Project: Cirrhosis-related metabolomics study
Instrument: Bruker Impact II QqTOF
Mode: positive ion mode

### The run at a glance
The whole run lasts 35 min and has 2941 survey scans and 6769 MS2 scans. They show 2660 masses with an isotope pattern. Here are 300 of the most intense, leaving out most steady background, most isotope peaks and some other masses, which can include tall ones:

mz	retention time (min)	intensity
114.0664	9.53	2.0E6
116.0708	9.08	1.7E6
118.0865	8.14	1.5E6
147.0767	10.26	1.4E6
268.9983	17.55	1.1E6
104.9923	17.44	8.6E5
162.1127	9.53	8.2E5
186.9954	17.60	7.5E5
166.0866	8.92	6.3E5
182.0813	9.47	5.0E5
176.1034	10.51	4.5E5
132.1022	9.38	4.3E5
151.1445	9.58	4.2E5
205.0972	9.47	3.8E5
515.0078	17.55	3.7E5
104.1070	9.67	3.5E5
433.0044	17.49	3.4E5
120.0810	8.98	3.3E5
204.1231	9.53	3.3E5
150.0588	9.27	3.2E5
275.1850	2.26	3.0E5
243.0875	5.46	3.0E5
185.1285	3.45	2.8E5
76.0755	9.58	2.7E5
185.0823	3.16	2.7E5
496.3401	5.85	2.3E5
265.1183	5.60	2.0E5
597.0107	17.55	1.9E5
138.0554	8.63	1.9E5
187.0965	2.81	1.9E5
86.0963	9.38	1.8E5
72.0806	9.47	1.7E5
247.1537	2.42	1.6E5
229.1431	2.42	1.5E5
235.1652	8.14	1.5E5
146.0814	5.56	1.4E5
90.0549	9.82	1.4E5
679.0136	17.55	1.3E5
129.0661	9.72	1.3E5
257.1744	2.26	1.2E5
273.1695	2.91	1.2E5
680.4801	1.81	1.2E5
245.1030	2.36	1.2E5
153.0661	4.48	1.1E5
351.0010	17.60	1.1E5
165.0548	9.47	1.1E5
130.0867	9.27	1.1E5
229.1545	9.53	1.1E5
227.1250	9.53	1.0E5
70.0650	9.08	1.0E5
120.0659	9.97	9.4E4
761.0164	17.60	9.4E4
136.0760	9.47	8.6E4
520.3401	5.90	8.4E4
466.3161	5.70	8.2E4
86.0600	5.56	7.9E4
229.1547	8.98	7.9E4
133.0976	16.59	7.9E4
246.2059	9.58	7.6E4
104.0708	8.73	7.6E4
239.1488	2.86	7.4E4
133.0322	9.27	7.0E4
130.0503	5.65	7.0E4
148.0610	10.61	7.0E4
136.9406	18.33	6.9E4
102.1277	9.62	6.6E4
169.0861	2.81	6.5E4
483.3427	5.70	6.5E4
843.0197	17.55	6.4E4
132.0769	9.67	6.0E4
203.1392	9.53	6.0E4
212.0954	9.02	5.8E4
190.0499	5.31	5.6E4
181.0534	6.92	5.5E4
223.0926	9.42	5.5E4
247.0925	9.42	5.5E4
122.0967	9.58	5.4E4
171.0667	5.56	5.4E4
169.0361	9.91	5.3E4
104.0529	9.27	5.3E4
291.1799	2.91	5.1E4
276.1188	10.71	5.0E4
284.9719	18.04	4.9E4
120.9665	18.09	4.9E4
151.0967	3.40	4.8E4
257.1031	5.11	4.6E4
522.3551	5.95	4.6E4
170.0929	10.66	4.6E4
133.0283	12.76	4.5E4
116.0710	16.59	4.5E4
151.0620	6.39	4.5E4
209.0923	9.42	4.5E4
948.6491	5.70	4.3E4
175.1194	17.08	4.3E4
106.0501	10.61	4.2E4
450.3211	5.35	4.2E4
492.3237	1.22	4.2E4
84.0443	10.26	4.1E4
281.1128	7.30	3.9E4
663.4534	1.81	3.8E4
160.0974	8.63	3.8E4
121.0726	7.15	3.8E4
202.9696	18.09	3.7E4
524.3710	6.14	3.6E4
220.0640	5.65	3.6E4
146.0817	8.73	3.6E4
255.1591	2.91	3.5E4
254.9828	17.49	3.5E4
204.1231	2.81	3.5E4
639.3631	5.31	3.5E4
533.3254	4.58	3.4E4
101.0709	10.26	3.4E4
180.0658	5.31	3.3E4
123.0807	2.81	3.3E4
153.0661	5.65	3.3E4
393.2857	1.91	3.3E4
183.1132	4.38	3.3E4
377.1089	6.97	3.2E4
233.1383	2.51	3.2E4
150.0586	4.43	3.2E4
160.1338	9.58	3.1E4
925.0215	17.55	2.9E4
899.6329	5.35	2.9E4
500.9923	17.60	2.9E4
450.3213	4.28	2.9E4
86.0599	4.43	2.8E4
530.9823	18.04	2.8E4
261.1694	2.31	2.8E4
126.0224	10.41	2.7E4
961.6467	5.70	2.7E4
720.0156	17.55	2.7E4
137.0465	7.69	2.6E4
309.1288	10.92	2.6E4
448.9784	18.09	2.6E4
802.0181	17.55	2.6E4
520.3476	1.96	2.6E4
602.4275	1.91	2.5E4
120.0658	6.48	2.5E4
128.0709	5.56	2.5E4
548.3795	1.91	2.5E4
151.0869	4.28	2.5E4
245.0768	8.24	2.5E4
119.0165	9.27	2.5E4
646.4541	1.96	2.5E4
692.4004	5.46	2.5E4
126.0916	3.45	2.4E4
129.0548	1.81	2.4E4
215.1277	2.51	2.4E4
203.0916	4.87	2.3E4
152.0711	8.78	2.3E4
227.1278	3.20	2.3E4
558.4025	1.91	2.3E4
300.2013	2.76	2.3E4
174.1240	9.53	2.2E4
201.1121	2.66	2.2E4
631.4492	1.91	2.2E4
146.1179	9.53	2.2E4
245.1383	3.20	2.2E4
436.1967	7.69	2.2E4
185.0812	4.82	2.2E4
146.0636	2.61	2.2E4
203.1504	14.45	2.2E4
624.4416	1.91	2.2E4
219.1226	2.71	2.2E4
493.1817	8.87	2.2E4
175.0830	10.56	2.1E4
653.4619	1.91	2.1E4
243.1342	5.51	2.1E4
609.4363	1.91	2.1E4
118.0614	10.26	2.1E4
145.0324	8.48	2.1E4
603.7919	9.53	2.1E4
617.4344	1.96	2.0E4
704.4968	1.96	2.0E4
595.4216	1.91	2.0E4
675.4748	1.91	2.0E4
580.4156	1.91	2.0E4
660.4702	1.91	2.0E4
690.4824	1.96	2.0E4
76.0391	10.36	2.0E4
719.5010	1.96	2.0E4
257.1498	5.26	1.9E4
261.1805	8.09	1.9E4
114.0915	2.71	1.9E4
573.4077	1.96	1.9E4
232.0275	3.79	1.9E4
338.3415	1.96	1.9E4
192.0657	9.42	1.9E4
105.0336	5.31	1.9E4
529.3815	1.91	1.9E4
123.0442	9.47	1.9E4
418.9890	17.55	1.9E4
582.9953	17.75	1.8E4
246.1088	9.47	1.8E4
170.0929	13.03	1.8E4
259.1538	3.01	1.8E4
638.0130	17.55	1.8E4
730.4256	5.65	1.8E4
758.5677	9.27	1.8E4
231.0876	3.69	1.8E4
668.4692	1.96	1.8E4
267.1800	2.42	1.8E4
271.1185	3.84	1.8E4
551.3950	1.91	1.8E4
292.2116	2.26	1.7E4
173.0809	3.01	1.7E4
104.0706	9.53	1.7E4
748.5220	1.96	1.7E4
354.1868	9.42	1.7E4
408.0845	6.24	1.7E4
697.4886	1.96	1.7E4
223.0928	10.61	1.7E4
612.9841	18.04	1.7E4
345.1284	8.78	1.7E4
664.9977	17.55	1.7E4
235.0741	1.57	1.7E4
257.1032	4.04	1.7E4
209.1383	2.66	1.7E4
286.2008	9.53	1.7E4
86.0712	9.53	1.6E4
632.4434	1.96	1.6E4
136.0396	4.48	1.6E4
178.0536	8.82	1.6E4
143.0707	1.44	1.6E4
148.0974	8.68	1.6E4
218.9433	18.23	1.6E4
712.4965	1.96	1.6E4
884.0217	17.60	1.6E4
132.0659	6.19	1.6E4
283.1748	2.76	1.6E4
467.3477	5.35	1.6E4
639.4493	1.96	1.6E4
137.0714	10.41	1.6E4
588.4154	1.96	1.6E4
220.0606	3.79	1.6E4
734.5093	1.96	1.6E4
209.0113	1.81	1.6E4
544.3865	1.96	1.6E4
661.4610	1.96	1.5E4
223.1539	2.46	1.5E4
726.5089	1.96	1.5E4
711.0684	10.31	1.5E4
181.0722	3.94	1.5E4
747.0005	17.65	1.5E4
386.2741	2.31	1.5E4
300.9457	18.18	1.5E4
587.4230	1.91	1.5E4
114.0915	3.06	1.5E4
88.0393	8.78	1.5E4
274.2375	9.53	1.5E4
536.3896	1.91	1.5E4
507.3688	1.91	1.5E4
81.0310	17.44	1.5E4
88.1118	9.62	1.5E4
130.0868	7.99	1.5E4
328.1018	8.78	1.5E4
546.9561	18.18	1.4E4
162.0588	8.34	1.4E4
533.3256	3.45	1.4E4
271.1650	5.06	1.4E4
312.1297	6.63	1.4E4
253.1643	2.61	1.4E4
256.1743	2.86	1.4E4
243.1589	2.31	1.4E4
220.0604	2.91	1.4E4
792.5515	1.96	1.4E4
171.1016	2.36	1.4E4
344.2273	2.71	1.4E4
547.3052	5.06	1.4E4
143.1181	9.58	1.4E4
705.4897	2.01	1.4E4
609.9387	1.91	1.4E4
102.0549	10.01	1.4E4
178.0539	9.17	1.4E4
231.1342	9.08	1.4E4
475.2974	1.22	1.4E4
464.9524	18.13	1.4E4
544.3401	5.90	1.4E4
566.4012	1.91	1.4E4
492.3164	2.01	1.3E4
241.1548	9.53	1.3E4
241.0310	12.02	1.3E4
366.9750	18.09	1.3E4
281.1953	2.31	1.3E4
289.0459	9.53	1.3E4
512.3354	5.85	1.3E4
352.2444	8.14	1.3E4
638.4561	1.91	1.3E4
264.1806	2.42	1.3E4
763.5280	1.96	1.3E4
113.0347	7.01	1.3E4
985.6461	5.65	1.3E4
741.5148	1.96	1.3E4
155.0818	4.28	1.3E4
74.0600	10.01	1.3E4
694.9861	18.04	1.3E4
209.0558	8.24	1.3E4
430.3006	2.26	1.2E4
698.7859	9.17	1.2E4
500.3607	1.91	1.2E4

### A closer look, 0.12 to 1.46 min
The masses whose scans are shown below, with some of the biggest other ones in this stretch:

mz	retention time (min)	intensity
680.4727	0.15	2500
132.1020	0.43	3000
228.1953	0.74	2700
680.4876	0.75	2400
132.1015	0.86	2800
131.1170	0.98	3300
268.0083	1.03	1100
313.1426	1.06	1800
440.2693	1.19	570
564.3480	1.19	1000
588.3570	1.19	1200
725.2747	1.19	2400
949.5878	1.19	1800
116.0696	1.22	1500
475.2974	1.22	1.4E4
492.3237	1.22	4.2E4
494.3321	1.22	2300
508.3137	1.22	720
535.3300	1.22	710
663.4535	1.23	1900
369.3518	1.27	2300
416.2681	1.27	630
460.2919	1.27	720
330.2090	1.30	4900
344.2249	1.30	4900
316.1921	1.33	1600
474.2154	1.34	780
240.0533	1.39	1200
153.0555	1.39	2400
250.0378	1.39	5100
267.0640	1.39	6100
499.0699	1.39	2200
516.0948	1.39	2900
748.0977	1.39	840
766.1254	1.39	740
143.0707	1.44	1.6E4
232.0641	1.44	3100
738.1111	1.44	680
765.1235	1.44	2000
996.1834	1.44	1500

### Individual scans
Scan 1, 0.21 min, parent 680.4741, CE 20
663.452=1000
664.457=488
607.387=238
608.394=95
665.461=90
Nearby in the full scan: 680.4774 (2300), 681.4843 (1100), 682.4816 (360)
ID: Neutral losses: NH3 to 663.452. Candidate ion formulas, none certain: C38H66NO9+, score 0.12.

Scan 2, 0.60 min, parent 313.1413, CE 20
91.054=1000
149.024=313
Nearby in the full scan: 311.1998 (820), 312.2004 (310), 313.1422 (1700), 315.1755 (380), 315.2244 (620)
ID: Benzyl butyl phthalate, CCCCOC(=O)c1ccccc1C(=O)OCc1ccccc1 or a close isomer (C19H20O4, [M+H]+). Likely class: Benzene and substituted derivatives.
Structure candidates for C19H20O4 [M+H]+, most likely first:
Benzyl butyl phthalate, CCCCOC(=O)c1ccccc1C(=O)OCc1ccccc1: 0.47
other: 0.53
Peaks:
149.024 C8H5O3+ loss of C11H16O
91.054 C7H7+

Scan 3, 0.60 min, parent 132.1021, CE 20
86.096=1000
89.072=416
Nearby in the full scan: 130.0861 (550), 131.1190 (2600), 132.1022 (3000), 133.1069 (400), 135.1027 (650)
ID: Likely formula C6H13NO2 ([M+H]+, ion C6H14NO2+). Likely class: Carboxylic acids and derivatives.
Structure candidates for C6H13NO2 [M+H]+, most likely first:
Leucine, CC(C)CC(N)C(=O)O: 0.14
Isoleucine, CCC(C)C(N)C(=O)O: 0.08
other: 0.78
Peaks:
86.096 C5H12N+ loss of CH2O2

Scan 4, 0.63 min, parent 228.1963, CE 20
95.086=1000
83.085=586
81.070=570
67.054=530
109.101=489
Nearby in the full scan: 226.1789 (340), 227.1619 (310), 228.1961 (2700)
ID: Ion formula C13H26NO2+; adduct and structure open.
Peaks:
109.101 C8H13+ loss of C5H13NO2
95.086 C7H11+ loss of C6H15NO2
83.085 C6H11+ loss of C7H15NO2
81.070 C6H9+ loss of C7H17NO2
67.054 C5H7+ loss of C8H19NO2

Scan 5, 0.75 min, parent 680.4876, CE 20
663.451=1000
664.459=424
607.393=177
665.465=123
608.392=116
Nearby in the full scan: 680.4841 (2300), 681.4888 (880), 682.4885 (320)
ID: Tentatively Tris(2,4-di-tert-butylphenyl)phosphate, CC(C)(C)c1ccc(OP(=O)(Oc2ccc(C(C)(C)C)cc2C(C)(C)C)Oc2ccc(C(C)(C)C)cc2C(C)(C)C)c(C(C)(C)C)c1 or a related isomer (C42H63O4P, [M+NH4]+).
Structure candidates for C42H63O4P [M+NH4]+, most likely first:
Tris(2,4-di-tert-butylphenyl)phosphate, CC(C)(C)c1ccc(OP(=O)(Oc2ccc(C(C)(C)C)cc2C(C)(C)C)Oc2ccc(C(C)(C)C)cc2C(C)(C)C)c(C(C)(C)C)c1: 0.33
other: 0.67
Peaks:
663.451 C42H64O4P+ loss of NH3
608.392 C37H55NO4P+ loss of C5H12
607.393 C38H56O4P+ loss of C4H11N

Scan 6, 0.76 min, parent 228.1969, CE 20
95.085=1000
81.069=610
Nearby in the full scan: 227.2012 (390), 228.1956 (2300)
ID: Ion formula C13H26NO2+; adduct and structure open. A better scan would help confirm this.
Peaks:
95.085 C7H11+ loss of C6H15NO2
81.069 C6H9+ loss of C7H17NO2

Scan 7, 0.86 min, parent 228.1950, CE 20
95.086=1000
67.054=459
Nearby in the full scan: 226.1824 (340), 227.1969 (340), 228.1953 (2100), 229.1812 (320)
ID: Ion formula C13H26NO2+; adduct and structure open.
Peaks:
95.086 C7H11+ loss of C6H15NO2
67.054 C5H7+ loss of C8H19NO2

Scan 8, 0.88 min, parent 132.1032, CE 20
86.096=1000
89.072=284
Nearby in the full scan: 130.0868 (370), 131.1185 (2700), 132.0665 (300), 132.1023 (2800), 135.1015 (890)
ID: Likely formula C6H13NO2 ([M+H]+, ion C6H14NO2+). Likely class: Carboxylic acids and derivatives.
Structure candidates for C6H13NO2 [M+H]+, most likely first:
Leucine, CC(C)CC(N)C(=O)O: 0.14
Isoleucine, CCC(C)C(N)C(=O)O: 0.08
other: 0.78
Peaks:
86.096 C5H12N+ loss of CH2O2

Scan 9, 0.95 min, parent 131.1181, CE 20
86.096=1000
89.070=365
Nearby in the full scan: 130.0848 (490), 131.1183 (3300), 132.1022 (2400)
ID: Likely formula C6H14N2O ([M+H]+, ion C6H15N2O+). A better scan would help confirm this.
Peaks:
89.070 C3H9N2O+ loss of C3H6
86.096 C5H12N+ loss of CH3NO

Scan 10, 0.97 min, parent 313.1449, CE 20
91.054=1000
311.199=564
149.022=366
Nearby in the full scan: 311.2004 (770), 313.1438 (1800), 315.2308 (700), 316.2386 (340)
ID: Likely Benzyl butyl phthalate, CCCCOC(=O)c1ccccc1C(=O)OCc1ccccc1 or a close isomer (C19H20O4, [M+H]+). Likely class: Benzene and substituted derivatives.
Structure candidates for C19H20O4 [M+H]+, most likely first:
Benzyl butyl phthalate, CCCCOC(=O)c1ccccc1C(=O)OCc1ccccc1: 0.45
other: 0.55
Peaks:
149.022 C8H5O3+ loss of C11H16O
91.054 C7H7+

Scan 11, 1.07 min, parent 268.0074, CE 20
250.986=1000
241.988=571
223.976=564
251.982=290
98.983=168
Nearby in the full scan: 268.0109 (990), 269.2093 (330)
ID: Likely inorganic or metal-containing ion.

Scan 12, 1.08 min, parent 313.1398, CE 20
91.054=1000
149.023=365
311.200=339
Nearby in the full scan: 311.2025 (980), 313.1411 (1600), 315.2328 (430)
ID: Likely Benzyl butyl phthalate, CCCCOC(=O)c1ccccc1C(=O)OCc1ccccc1 or a close isomer (C19H20O4, [M+H]+). Likely class: Benzene and substituted derivatives. A better scan would help confirm this.
Peaks:
149.023 C8H5O3+ loss of C11H16O
91.054 C7H7+

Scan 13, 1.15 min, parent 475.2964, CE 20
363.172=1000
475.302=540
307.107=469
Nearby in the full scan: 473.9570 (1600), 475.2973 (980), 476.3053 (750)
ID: Likely formula C28H43O4P ([M+H]+, ion C28H44O4P+).
Structure candidates for C28H43O4P [M+H]+, most likely first:
bis(2,4-ditert-butylphenyl) hydrogen phosphate, CC(C)(C)c1ccc(OP(=O)(O)Oc2ccc(C(C)(C)C)cc2C(C)(C)C)c(C(C)(C)C)c1: 0.26
CC(C)(C)CC(C)(C)c1ccc(OP(=O)(O)Oc2ccc(C(C)(C)CC(C)(C)C)cc2)cc1: 0.16
bis(4-tert-butylphenyl) 2-ethylhexyl phosphate, CCCCC(CC)COP(=O)(Oc1ccc(C(C)(C)C)cc1)Oc1ccc(C(C)(C)C)cc1: 0.04
other: 0.54
Peaks:
475.302 C28H44O4P+ (precursor)
363.172 C20H28O4P+ loss of C8H16
307.107 C16H20O4P+ loss of C12H24

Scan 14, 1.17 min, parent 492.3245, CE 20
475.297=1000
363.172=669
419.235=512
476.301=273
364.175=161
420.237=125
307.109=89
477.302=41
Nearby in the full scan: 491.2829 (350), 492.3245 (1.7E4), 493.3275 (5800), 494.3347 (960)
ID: Comes out with scan 13, and together they fit one molecule, C28H43O4P, as [M+H]+ there and [M+NH4]+ here. [M+NH4]+ of C28H43O4P, probably bis(2,4-ditert-butylphenyl) hydrogen phosphate, CC(C)(C)c1ccc(OP(=O)(O)Oc2ccc(C(C)(C)C)cc2C(C)(C)C)c(C(C)(C)C)c1.
Structure candidates for C28H43O4P [M+NH4]+, most likely first:
bis(2,4-ditert-butylphenyl) hydrogen phosphate, CC(C)(C)c1ccc(OP(=O)(O)Oc2ccc(C(C)(C)C)cc2C(C)(C)C)c(C(C)(C)C)c1: 0.71
other: 0.29
Peaks:
475.297 C28H44O4P+ loss of NH3
419.235 C24H36O4P+ loss of C4H11N
363.172 C20H28O4P+ loss of C8H19N
307.109 C16H20O4P+ loss of C12H27N

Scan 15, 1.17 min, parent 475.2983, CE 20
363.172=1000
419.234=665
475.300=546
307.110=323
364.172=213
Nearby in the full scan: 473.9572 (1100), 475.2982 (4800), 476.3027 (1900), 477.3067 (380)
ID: Comes out with scan 14, and the two masses fit one molecule, C28H43O4P, as [M+NH4]+ there and [M+H]+ here. Tentatively bis(2,4-ditert-butylphenyl) hydrogen phosphate, CC(C)(C)c1ccc(OP(=O)(O)Oc2ccc(C(C)(C)C)cc2C(C)(C)C)c(C(C)(C)C)c1 (C28H43O4P, [M+H]+). Likely class: Organic phosphoric acids and derivatives.
Structure candidates for C28H43O4P [M+H]+, most likely first:
bis(2,4-ditert-butylphenyl) hydrogen phosphate, CC(C)(C)c1ccc(OP(=O)(O)Oc2ccc(C(C)(C)C)cc2C(C)(C)C)c(C(C)(C)C)c1: 0.57
other: 0.43
Peaks:
475.300 C28H44O4P+ (precursor)
419.234 C24H36O4P+ loss of C4H8
363.172 C20H28O4P+ loss of C8H16
307.110 C16H20O4P+ loss of C12H24

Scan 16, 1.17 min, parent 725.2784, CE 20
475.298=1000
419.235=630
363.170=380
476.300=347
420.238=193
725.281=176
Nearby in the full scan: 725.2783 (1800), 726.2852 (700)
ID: Candidate ion formulas, none certain: C33H45N2O16+, score 0.16.

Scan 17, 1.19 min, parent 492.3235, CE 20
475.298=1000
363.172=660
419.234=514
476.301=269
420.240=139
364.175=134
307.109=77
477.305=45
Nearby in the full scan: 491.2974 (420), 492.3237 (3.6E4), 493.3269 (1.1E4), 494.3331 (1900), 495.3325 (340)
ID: Elutes with scan 13, and the two masses fit one molecule, C28H43O4P, as [M+H]+ there and [M+NH4]+ here. [M+NH4]+ of C28H43O4P, probably bis(2,4-ditert-butylphenyl) hydrogen phosphate, CC(C)(C)c1ccc(OP(=O)(O)Oc2ccc(C(C)(C)C)cc2C(C)(C)C)c(C(C)(C)C)c1.
Structure candidates for C28H43O4P [M+NH4]+, most likely first:
bis(2,4-ditert-butylphenyl) hydrogen phosphate, CC(C)(C)c1ccc(OP(=O)(O)Oc2ccc(C(C)(C)C)cc2C(C)(C)C)c(C(C)(C)C)c1: 0.71
other: 0.29
Peaks:
475.298 C28H44O4P+ loss of NH3
419.234 C24H36O4P+ loss of C4H11N
363.172 C20H28O4P+ loss of C8H19N
307.109 C16H20O4P+ loss of C12H27N

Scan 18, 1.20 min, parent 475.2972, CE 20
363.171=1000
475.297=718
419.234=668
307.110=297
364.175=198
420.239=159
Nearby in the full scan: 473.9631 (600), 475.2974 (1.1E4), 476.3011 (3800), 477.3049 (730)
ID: Appears at about the same time as scan 14, and together they fit one molecule, C28H43O4P, as [M+NH4]+ there and [M+H]+ here. Tentatively bis(2,4-ditert-butylphenyl) hydrogen phosphate, CC(C)(C)c1ccc(OP(=O)(O)Oc2ccc(C(C)(C)C)cc2C(C)(C)C)c(C(C)(C)C)c1 (C28H43O4P, [M+H]+).
Structure candidates for C28H43O4P [M+H]+, most likely first:
bis(2,4-ditert-butylphenyl) hydrogen phosphate, CC(C)(C)c1ccc(OP(=O)(O)Oc2ccc(C(C)(C)C)cc2C(C)(C)C)c(C(C)(C)C)c1: 0.56
other: 0.44
Peaks:
475.297 C28H44O4P+ (precursor)
419.234 C24H36O4P+ loss of C4H8
363.171 C20H28O4P+ loss of C8H16
307.110 C16H20O4P+ loss of C12H24

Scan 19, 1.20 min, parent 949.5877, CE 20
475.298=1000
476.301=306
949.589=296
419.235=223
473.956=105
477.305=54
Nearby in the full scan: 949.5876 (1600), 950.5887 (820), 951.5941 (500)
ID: Appears at about the same time as scan 14, and together they fit one molecule, C28H43O4P, as [M+NH4]+ there and [2M+H]+ here. The ion is then C56H87O8P2+.

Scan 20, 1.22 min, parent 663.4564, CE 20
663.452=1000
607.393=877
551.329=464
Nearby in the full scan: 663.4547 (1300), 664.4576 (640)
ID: Likely Tris(2,4-di-tert-butylphenyl)phosphate, CC(C)(C)c1ccc(OP(=O)(Oc2ccc(C(C)(C)C)cc2C(C)(C)C)Oc2ccc(C(C)(C)C)cc2C(C)(C)C)c(C(C)(C)C)c1 or a close isomer (C42H63O4P, [M+H]+).
Structure candidates for C42H63O4P [M+H]+, most likely first:
Tris(2,4-di-tert-butylphenyl)phosphate, CC(C)(C)c1ccc(OP(=O)(Oc2ccc(C(C)(C)C)cc2C(C)(C)C)Oc2ccc(C(C)(C)C)cc2C(C)(C)C)c(C(C)(C)C)c1: 0.13
other: 0.87
Peaks:
663.452 C42H64O4P+ (precursor)
607.393 C38H56O4P+ loss of C4H8
551.329 C34H48O4P+ loss of C8H16

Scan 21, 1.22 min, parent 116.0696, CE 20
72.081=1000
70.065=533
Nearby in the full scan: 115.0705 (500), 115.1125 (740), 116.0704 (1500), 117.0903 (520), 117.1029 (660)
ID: Likely formula C5H9NO2 ([M+H]+, ion C5H10NO2+).
Structure candidates for C5H9NO2 [M+H]+, most likely first:
Proline, O=C(O)C1CCCN1: 0.14
3,5-dimethyl-1,3-oxazolidin-2-one, CC1CN(C)C(=O)O1: 0.05
other: 0.81
Peaks:
72.081 C4H10N+ loss of CO2
70.065 C4H8N+ loss of CH2O2

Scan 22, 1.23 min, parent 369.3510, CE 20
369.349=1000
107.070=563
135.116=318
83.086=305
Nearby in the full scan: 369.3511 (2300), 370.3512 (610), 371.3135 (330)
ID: Best ion formula, uncertain: C27H45+. Likely class: Steroids and steroid derivatives. A better scan would help confirm this.
Peaks:
369.349 C27H45+ (precursor)
135.116 C10H15+
83.086 C6H11+

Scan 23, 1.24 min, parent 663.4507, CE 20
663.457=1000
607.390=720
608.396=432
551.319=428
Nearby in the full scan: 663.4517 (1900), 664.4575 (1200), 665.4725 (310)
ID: Tentatively Tris(2,4-di-tert-butylphenyl)phosphate, CC(C)(C)c1ccc(OP(=O)(Oc2ccc(C(C)(C)C)cc2C(C)(C)C)Oc2ccc(C(C)(C)C)cc2C(C)(C)C)c(C(C)(C)C)c1 or a related isomer (C42H63O4P, [M+H]+).
Structure candidates for C42H63O4P [M+H]+, most likely first:
Tris(2,4-di-tert-butylphenyl)phosphate, CC(C)(C)c1ccc(OP(=O)(Oc2ccc(C(C)(C)C)cc2C(C)(C)C)Oc2ccc(C(C)(C)C)cc2C(C)(C)C)c(C(C)(C)C)c1: 0.18
tris(3,5-ditert-butylphenyl) phosphate, CC(C)(C)c1cc(OP(=O)(Oc2cc(C(C)(C)C)cc(C(C)(C)C)c2)Oc2cc(C(C)(C)C)cc(C(C)(C)C)c2)cc(C(C)(C)C)c1: 0.09
tris(3,4-ditert-butylphenyl) phosphate, CC(C)(C)c1ccc(OP(=O)(Oc2ccc(C(C)(C)C)c(C(C)(C)C)c2)Oc2ccc(C(C)(C)C)c(C(C)(C)C)c2)cc1C(C)(C)C: 0.05
tris(2,5-ditert-butylphenyl) phosphate, CC(C)(C)c1ccc(C(C)(C)C)c(OP(=O)(Oc2cc(C(C)(C)C)ccc2C(C)(C)C)Oc2cc(C(C)(C)C)ccc2C(C)(C)C)c1: 0.05
tris(2,3-ditert-butylphenyl) phosphate, CC(C)(C)c1cccc(OP(=O)(Oc2cccc(C(C)(C)C)c2C(C)(C)C)Oc2cccc(C(C)(C)C)c2C(C)(C)C)c1C(C)(C)C: 0.05
other: 0.58
Peaks:
663.457 C42H64O4P+ (precursor)
607.390 C38H56O4P+ loss of C4H8

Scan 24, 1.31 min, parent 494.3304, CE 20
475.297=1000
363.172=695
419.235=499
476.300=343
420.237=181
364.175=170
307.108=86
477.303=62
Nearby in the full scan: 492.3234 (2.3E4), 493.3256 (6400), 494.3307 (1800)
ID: Best ion formula, uncertain: C28H47NO4P+. The selected precursor is its M+2 isotope peak.

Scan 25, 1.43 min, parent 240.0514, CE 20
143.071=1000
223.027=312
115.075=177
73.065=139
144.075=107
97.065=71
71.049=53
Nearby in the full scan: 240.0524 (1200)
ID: Neutral losses: NH3 to 223.027. Candidate ion formulas, none certain: C10H11ClN3O2+, score 0.63; C7H14NO6S+, score 0.16. Top candidate: [M+H]+ of C10H10ClN3O2. Under C10H11ClN3O2+: assigned product ions: 223.027 C10H8ClN2O2+, 97.065 C6H9O+, 73.065 C4H9O+, 71.049 C4H7O+.

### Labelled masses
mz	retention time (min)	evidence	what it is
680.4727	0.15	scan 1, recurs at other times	unknown (perhaps background, or a peak's tail)
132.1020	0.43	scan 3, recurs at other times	probably C6H13NO2 [M+H]+ (perhaps background, or a peak's tail)
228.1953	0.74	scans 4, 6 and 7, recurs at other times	C13H26NO2+ (perhaps background, or a peak's tail)
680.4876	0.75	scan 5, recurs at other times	tentatively Tris(2,4-di-tert-butylphenyl)phosphate or an isomer, C42H63O4P [M+NH4]+, usually a lab contaminant (perhaps background, or a peak's tail)
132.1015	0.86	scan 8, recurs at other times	probably C6H13NO2 [M+H]+ (perhaps background, or a peak's tail)
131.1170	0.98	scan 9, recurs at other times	probably C6H14N2O [M+H]+ (perhaps background, or a peak's tail)
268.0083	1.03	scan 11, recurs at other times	probably an inorganic or metal-containing ion (perhaps background, or a peak's tail)
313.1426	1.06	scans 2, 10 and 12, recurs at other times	Benzyl butyl phthalate or an isomer, C19H20O4 [M+H]+, usually a lab contaminant (perhaps background, or a peak's tail)
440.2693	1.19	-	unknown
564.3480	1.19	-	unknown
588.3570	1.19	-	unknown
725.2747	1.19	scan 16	unknown
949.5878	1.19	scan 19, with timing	probably [2M+H]+ of the molecule that gives 492.3237 (C28H43O4P), usually a lab contaminant
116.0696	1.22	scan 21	probably C5H9NO2 [M+H]+
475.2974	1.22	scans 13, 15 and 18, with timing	probably [M+H]+ of the molecule that gives 492.3237 (C28H43O4P), usually a lab contaminant
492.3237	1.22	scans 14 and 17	likely bis(2,4-ditert-butylphenyl) hydrogen phosphate, C28H43O4P [M+NH4]+, usually a lab contaminant
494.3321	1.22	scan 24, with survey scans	probably an isotope peak of 492.3237
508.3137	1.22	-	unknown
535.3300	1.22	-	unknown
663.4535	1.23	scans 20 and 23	likely Tris(2,4-di-tert-butylphenyl)phosphate or an isomer, C42H63O4P [M+H]+, usually a lab contaminant
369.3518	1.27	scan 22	tentatively C27H45+
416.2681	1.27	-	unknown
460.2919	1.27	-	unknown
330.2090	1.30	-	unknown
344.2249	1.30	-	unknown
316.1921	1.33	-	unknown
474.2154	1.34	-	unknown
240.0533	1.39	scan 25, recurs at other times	unknown (perhaps background, or a peak's tail)
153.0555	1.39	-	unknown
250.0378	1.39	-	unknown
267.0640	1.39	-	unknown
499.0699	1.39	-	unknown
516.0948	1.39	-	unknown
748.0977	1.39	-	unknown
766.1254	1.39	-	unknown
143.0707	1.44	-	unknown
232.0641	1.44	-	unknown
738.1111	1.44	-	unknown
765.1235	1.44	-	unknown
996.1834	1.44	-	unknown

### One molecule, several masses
- At 1.22 min, 3 masses probably come from one molecule, likely bis(2,4-ditert-butylphenyl) hydrogen phosphate (C28H43O4P), usually a lab contaminant: 492.3237 [M+NH4]+, 475.2974 [M+H]+ and 949.5878 [2M+H]+.